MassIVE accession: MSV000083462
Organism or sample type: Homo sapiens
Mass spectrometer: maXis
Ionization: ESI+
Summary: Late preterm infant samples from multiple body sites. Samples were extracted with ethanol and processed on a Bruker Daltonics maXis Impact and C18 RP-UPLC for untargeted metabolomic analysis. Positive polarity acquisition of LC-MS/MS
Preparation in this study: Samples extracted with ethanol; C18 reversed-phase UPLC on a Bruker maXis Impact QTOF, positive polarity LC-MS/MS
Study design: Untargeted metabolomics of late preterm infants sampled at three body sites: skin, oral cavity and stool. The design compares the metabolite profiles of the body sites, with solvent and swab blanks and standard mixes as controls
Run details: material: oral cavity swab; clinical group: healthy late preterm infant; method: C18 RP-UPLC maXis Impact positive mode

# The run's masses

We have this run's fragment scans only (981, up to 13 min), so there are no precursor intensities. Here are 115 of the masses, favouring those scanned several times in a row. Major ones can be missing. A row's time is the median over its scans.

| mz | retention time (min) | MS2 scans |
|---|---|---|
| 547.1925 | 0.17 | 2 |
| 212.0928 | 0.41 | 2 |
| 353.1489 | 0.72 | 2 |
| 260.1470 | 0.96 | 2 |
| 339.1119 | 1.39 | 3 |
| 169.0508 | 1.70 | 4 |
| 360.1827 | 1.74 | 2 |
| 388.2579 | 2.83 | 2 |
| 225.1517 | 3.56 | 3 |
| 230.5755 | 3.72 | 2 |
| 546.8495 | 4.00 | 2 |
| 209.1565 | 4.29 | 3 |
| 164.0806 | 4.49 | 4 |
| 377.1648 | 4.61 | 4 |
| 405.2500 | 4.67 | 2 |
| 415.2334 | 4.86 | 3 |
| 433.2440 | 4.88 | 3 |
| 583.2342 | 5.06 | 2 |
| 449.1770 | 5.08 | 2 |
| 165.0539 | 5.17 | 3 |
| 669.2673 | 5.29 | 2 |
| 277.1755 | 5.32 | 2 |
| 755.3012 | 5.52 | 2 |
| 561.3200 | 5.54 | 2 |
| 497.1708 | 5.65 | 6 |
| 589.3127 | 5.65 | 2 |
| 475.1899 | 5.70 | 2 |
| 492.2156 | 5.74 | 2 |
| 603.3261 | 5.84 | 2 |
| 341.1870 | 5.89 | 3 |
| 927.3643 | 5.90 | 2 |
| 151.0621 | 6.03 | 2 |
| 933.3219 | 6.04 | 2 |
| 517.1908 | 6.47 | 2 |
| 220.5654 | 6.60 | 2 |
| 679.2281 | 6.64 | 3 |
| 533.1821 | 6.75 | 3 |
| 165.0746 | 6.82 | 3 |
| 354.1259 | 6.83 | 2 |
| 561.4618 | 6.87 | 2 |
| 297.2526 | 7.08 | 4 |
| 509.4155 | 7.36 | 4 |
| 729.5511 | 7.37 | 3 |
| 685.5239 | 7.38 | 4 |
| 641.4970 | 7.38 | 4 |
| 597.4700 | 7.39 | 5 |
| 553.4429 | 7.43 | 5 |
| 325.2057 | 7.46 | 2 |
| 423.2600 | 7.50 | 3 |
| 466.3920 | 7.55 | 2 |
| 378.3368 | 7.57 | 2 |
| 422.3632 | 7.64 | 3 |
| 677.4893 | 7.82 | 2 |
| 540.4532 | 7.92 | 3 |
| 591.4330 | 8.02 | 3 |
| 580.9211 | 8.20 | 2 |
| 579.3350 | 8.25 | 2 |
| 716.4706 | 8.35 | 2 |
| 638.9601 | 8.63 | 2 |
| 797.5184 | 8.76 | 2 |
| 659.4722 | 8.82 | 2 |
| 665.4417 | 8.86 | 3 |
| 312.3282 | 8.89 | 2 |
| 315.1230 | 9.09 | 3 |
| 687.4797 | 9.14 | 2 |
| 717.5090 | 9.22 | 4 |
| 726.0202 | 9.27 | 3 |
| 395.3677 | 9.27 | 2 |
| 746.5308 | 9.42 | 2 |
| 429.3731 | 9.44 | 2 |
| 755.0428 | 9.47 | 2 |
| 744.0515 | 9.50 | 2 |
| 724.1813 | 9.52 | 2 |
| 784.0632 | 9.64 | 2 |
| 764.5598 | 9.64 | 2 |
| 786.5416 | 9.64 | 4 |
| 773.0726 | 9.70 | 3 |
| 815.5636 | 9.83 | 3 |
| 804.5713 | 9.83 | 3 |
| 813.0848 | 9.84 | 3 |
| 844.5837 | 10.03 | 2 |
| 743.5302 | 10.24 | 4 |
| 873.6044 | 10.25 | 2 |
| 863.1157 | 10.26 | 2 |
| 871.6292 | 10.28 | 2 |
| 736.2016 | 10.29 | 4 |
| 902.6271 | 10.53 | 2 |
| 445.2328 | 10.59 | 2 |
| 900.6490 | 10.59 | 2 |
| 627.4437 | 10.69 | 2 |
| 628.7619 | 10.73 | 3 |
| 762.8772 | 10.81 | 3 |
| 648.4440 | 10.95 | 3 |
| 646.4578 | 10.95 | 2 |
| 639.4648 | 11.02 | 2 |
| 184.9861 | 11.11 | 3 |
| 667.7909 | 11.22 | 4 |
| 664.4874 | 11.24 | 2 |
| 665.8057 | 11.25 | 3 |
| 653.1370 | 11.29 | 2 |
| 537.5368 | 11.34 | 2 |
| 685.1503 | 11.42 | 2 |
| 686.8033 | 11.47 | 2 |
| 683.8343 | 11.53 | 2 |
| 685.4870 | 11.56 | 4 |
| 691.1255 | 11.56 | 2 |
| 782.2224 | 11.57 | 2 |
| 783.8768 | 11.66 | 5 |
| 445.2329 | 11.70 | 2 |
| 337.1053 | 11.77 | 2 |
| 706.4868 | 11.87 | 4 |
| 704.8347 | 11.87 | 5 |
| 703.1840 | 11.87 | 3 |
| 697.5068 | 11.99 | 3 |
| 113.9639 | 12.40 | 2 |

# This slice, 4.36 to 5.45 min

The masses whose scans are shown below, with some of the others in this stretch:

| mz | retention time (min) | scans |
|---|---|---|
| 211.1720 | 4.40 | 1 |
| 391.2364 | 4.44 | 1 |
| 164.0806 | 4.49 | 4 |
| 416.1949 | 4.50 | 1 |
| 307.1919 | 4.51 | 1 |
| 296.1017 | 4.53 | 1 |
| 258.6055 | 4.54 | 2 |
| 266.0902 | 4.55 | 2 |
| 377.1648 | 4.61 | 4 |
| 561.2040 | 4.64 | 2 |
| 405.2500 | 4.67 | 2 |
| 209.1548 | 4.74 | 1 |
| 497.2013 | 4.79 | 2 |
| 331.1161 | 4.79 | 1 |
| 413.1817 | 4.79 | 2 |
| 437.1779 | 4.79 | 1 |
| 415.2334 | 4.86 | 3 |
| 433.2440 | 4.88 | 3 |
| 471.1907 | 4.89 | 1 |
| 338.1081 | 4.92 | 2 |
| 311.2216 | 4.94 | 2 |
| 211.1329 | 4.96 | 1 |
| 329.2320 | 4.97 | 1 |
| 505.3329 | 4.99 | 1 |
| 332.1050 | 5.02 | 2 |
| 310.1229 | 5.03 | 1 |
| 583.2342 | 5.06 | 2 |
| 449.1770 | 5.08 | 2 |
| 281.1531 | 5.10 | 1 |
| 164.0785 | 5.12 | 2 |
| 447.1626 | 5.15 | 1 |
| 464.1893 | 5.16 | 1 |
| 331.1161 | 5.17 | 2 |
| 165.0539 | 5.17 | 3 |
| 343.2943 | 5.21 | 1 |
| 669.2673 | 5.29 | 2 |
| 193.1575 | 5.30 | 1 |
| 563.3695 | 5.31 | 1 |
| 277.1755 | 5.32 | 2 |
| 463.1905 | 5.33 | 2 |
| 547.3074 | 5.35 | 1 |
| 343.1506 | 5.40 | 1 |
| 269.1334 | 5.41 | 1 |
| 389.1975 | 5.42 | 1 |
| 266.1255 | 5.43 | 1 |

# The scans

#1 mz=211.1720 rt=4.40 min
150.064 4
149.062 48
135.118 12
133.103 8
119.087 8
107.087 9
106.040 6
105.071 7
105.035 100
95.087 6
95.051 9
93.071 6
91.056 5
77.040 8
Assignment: Composition C13H23O2+; not identified further. Much of the strong signal is not assigned to this ion.

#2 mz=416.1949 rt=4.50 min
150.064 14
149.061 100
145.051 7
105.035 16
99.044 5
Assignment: Tentative composition C19H30NO9+.
Peak assignments: 149.061: C9H9O2+; 145.051: C6H9O4+; 105.035: C7H5O+; 99.044: C5H7O2+
Chance of each structure for C19H26O9 [M+NH4]+: O=C(O)CCC(=O)OCCOCCOCCOCCOC(=O)c1ccccc1 (in silico), p=17%; something else, p=83%

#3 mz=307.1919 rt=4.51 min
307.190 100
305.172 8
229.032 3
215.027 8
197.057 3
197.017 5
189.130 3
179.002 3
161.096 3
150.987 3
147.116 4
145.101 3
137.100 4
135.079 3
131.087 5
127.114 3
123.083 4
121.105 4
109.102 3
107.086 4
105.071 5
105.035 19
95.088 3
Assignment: Tentative composition C18H27O4+. This scan alone may not settle the call.

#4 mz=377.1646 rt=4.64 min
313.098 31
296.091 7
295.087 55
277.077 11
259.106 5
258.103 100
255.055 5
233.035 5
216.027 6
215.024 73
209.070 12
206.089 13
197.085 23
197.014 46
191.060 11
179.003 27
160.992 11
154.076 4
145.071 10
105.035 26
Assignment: Ranked ion formulas (unconfirmed): C18H25N4O3S+ 0.16.

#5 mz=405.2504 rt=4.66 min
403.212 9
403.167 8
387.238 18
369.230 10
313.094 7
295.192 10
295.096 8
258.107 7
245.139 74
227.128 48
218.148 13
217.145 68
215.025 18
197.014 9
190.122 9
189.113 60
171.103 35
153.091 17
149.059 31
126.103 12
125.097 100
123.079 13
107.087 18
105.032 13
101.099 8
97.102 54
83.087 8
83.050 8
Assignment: Tentative composition C20H37O8+.
Peak assignments: 387.238: C20H35O7+ (loss of H2O); 369.230: C20H33O6+ (loss of 2 H2O); 295.192: C17H27O4+; 245.139: C12H21O5+; 227.128: C12H19O4+; 217.145: C11H21O4+; 189.113: C9H17O4+; 171.103: C9H15O3+; 153.091: C9H13O2+; 149.059: C9H9O2+; 125.097: C8H13O+; 123.079: C8H11O+; 107.087: C8H11+; 97.102: C7H13+; 83.087: C6H11+; 83.050: C5H7O+

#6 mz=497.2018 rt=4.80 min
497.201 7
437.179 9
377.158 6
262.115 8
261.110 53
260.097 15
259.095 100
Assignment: Ion C22H34NaO11+, likely [M+Na]+ of C22H34O11; structure open. This scan alone may not settle the call.
Peak assignments: 497.201: C22H34NaO11+ precursor; 437.179: C20H30NaO9+ (loss of C2H4O2)

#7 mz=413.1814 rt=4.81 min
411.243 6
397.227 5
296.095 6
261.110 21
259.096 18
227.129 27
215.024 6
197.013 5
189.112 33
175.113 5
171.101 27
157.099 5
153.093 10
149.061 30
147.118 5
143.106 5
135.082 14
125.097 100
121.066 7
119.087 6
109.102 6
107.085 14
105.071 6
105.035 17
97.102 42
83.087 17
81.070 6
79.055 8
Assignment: Ion C20H29O9+, likely [M+H]+ of C20H28O9; structure open. This scan alone may not settle the call.
Peak assignments: 261.110: C15H17O4+; 227.129: C12H19O4+; 189.112: C9H17O4+; 175.113: C12H15O+; 171.101: C9H15O3+; 153.093: C9H13O2+; 149.061: C9H9O2+; 147.118: C11H15+; 143.106: C8H15O2+; 135.082: C9H11O+; 125.097: C8H13O+; 121.066: C8H9O+; 119.087: C9H11+; 109.102: C8H13+; 107.085: C8H11+; 105.071: C8H9+; 105.035: C7H5O+; 97.102: C7H13+; 83.087: C6H11+; 81.070: C6H9+; 79.055: C6H7+

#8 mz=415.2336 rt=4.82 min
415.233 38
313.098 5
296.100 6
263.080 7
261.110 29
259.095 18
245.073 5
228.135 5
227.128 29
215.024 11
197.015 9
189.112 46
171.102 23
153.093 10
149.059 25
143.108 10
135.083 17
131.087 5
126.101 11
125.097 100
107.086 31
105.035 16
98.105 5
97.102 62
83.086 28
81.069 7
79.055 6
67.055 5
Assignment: Composition C21H35O8+; not identified further. This scan alone may not settle the call.
Peak assignments: 415.233: C21H35O8+ precursor; 227.128: C12H19O4+; 189.112: C9H17O4+; 171.102: C9H15O3+; 149.059: C9H9O2+; 143.108: C8H15O2+; 135.083: C9H11O+; 131.087: C10H11+; 125.097: C8H13O+; 107.086: C8H11+; 105.035: C7H5O+; 97.102: C7H13+; 83.086: C6H11+; 81.069: C6H9+; 79.055: C6H7+; 67.055: C5H7+

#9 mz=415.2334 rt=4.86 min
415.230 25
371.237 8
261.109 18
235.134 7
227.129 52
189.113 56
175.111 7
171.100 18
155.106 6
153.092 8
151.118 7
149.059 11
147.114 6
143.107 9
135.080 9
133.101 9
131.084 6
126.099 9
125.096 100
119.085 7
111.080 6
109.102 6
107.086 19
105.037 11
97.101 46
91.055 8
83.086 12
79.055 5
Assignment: Tentative composition C21H35O8+.
Peak assignments: 415.230: C21H35O8+ precursor; 235.134: C14H19O3+; 227.129: C12H19O4+; 189.113: C9H17O4+; 175.111: C12H15O+; 171.100: C9H15O3+; 155.106: C9H15O2+; 153.092: C9H13O2+; 149.059: C9H9O2+; 143.107: C8H15O2+; 135.080: C9H11O+; 133.101: C10H13+; 131.084: C10H11+; 125.096: C8H13O+; 119.085: C9H11+; 111.080: C7H11O+; 109.102: C8H13+; 107.086: C8H11+; 97.101: C7H13+; 91.055: C7H7+; 83.086: C6H11+; 79.055: C6H7+

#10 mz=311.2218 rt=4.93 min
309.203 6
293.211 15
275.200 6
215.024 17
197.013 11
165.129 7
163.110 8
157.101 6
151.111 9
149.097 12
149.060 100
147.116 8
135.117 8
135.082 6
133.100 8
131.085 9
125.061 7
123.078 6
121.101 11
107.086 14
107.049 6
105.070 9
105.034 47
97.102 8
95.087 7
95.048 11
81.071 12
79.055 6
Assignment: Ion C18H31O4+, likely [M+H]+ of C18H30O4; structure open.
Peak assignments: 293.211: C18H29O3+ (loss of H2O); 275.200: C18H27O2+ (loss of 2 H2O); 165.129: C11H17O+; 157.101: C12H13+; 151.111: C10H15O+; 149.097: C10H13O+; 149.060: C9H9O2+; 147.116: C11H15+; 135.117: C10H15+; 135.082: C9H11O+; 133.100: C10H13+; 131.085: C10H11+; 125.061: C7H9O2+; 121.101: C9H13+; 107.086: C8H11+; 107.049: C7H7O+; 105.070: C8H9+; 105.034: C7H5O+; 97.102: C7H13+; 95.087: C7H11+; 95.048: C6H7O+; 81.071: C6H9+; 79.055: C6H7+

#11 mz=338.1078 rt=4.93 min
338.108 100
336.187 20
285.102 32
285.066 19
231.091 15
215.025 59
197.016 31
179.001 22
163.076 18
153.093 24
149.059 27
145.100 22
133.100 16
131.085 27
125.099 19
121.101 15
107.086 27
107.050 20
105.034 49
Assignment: Tentative composition C18H18NaO5+. The selected precursor is its M+1 isotope peak.

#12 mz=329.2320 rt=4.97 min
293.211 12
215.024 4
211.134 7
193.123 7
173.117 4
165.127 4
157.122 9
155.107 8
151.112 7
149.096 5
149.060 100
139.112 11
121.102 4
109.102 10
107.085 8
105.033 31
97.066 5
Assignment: A weak lead: FA 18:2;O3, C18H32O5, [M+H]+.
Peak assignments: 293.211: C18H29O3+ (loss of 2 H2O); 211.134: C12H19O3+; 173.117: C9H17O3+; 165.127: C11H17O+; 157.122: C9H17O2+; 155.107: C9H15O2+; 151.112: C10H15O+; 149.096: C10H13O+; 149.060: C9H9O2+; 139.112: C9H15O+; 121.102: C9H13+; 109.102: C8H13+; 107.085: C8H11+; 105.033: C7H5O+; 97.066: C6H9O+

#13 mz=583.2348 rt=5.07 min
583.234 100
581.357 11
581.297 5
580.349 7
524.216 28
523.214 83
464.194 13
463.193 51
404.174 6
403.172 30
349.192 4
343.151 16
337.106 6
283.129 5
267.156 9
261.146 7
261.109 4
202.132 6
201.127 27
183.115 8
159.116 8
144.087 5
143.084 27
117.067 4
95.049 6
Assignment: Tentative composition C26H40NaO13+.
Peak assignments: 583.234: C26H40NaO13+ precursor; 523.214: C24H36NaO11+ (loss of C2H4O2); 403.172: C20H28NaO7+; 343.151: C18H24NaO5+; 283.129: C16H20NaO3+; 267.156: C13H24NaO4+; 261.109: C13H18NaO4+; 95.049: C6H7O+

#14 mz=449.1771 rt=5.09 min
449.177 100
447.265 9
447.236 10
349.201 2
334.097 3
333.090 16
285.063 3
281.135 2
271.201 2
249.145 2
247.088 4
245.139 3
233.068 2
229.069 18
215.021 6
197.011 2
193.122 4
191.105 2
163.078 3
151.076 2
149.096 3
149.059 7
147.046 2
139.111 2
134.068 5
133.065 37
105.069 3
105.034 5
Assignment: Tentative composition C21H30NaO9+. This scan alone may not settle the call.
Peak assignments: 449.177: C21H30NaO9+ precursor; 285.063: C12H13O8+; 281.135: C13H22NaO5+; 271.201: C17H28NaO+; 249.145: C13H22NaO3+; 233.068: C9H13O7+; 215.021: C8H7O7+; 163.078: C10H11O2+; 151.076: C9H11O2+; 147.046: C9H7O2+; 133.065: C9H9O+; 105.034: C7H5O+

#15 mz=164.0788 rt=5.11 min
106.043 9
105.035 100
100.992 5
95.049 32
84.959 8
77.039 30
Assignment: Composition C10H11O2+; not identified further. The selected precursor is its M+1 isotope peak.

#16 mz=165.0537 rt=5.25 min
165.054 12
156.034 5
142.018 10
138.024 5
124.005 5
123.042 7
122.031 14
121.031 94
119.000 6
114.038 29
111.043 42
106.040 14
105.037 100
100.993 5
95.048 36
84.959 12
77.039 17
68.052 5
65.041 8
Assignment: Composition C9H9O3+; not identified further. This scan alone may not settle the call. Much of the strong signal is not assigned to this ion.

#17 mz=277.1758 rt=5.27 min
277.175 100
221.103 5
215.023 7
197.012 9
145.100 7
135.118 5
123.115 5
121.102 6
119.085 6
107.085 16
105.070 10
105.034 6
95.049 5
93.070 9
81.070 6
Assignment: [M+Na]+ of C15H26O3; best candidate, uncertain: 6-Acetoxydihydrotheaspirane, CC(=O)OC1(C)CCCC(C)(C)C12CCC(C)O2. This scan alone may not settle the call.
Peak assignments: 277.175: C15H26NaO3+ precursor; 135.118: C10H15+; 121.102: C9H13+; 119.085: C9H11+; 107.085: C8H11+; 105.034: C7H5O+; 95.049: C6H7O+; 93.070: C7H9+; 81.070: C6H9+
Chance of each structure for C15H26O3 [M+Na]+: 6-Acetoxydihydrotheaspirane, CC(=O)OC1(C)CCCC(C)(C)C12CCC(C)O2, p=52%; something else, p=48%

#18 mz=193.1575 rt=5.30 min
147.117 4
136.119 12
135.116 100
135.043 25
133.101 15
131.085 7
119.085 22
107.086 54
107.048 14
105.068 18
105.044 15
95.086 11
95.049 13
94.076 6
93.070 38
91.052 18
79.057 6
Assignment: Tentative composition C13H21O+. This scan alone may not settle the call.
Peak assignments: 147.117: C11H15+ (loss of C2H6O); 135.116: C10H15+ (loss of C3H6O); 133.101: C10H13+ (loss of C3H8O); 131.085: C10H11+; 119.085: C9H11+ (loss of C4H10O); 107.086: C8H11+ (loss of C5H10O); 107.048: C7H7O+ (loss of C6H14); 95.086: C7H11+ (loss of C6H10O); 95.049: C6H7O+ (loss of C7H14); 93.070: C7H9+; 91.052: C7H7+

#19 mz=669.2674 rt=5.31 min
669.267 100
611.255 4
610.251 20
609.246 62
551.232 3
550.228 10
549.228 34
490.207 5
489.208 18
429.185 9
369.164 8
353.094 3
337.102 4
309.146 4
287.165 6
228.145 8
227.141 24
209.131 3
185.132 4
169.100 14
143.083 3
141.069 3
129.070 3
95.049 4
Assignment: Tentative composition C30H46NaO15+. This scan alone may not settle the call.
Peak assignments: 669.267: C30H46NaO15+ precursor; 609.246: C28H42NaO13+ (loss of C2H4O2); 489.208: C24H34NaO9+; 429.185: C22H30NaO7+; 369.164: C20H26NaO5+; 129.070: C10H9+; 95.049: C6H7O+

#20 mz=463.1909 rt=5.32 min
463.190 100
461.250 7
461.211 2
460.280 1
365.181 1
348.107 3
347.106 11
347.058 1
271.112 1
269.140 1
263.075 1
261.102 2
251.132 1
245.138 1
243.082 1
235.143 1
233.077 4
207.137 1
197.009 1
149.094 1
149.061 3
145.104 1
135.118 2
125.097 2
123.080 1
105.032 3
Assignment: Tentative composition C22H32NaO9+. This scan alone may not settle the call.

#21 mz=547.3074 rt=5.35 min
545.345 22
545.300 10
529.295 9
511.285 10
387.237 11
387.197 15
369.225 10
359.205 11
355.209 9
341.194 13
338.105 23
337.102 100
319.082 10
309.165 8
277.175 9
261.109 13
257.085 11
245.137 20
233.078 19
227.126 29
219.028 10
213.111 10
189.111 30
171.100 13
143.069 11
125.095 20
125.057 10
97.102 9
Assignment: Precursor loses 2 H2O to 511.285. Low-mass fragments fit 97.102 C7H13+.

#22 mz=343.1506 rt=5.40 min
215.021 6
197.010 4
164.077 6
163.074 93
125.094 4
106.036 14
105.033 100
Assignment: Tentative composition C20H23O5+. This scan alone may not settle the call. Much of the strong signal is not assigned to this ion.

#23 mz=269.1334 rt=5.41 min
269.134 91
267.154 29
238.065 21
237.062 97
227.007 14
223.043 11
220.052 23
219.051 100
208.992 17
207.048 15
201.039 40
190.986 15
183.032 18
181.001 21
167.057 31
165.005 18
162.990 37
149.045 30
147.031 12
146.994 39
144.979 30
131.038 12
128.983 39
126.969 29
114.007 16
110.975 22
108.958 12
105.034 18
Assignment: Tentative composition C12H22NaO5+. Another ion of the same compound would help confirm this. Much of the strong signal is not assigned to this ion.

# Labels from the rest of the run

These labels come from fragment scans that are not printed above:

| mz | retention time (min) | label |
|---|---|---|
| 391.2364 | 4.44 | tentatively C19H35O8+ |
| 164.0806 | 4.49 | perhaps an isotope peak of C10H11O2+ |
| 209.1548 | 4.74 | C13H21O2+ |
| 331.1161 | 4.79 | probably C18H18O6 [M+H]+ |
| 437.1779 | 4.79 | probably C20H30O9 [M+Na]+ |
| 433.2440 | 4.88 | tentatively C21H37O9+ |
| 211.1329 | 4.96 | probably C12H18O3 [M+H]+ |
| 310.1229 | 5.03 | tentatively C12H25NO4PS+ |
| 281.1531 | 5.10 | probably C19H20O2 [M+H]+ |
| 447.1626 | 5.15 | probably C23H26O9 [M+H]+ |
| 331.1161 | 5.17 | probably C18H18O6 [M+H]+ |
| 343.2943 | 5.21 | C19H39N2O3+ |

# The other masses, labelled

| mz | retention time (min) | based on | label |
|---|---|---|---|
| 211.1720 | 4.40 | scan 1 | probably C13H23O2+ (the spectrum may be mixed) |
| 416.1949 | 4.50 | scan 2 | tentatively C19H30NO9+ |
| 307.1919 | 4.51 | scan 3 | tentatively C18H27O4+ |
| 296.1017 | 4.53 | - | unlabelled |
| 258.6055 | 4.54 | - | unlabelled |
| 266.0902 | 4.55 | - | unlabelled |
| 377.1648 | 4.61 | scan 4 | unlabelled |
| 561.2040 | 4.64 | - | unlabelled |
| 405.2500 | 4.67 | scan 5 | tentatively C20H37O8+ |
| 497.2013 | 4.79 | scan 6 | probably C22H34O11 [M+Na]+ |
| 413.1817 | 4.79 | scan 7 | probably C20H28O9 [M+H]+ |
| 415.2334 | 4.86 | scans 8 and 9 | probably C21H35O8+ |
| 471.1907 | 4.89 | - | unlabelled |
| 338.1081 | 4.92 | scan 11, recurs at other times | perhaps an isotope peak of C18H18NaO5+ (perhaps background, or a peak's tail) |
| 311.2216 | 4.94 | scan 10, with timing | probably [M+H-H2O]+ of the molecule that gives 329.2320 (tentatively FA 18:2;O3) |
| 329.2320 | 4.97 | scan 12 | tentatively FA 18:2;O3, C18H32O5 [M+H]+ |
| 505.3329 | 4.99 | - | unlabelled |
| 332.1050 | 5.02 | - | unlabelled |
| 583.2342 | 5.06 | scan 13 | tentatively C26H40NaO13+ |
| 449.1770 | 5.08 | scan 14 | tentatively C21H30NaO9+ |
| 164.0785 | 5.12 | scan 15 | perhaps an isotope peak of C10H11O2+ |
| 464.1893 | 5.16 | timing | probably [M+NH4]+ of the molecule that gives 447.1626 (C23H26O9) |
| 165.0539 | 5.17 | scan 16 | probably C9H9O3+ (the spectrum may be mixed) |
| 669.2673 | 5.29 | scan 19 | tentatively C30H46NaO15+ |
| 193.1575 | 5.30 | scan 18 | tentatively C13H21O+ |
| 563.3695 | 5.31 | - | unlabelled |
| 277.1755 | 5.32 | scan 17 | tentatively 6-Acetoxydihydrotheaspirane, C15H26O3 [M+Na]+ |
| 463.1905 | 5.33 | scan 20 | tentatively C22H32NaO9+ |
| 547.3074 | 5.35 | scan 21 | unlabelled |
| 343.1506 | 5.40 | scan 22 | tentatively C20H23O5+ (the spectrum may be mixed) |
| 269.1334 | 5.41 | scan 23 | tentatively C12H22NaO5+ (the spectrum may be mixed) |
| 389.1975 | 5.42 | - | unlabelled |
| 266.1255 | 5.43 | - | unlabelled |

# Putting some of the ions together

- At 4.97 min, 2 masses probably come from one molecule, tentatively FA 18:2;O3 (C18H32O5): 329.2320 [M+H]+ and 311.2216 [M+H-H2O]+.
- At 5.15 min, 2 masses probably come from one molecule, C23H26O9: 447.1626 [M+H]+ and 464.1893 [M+NH4]+.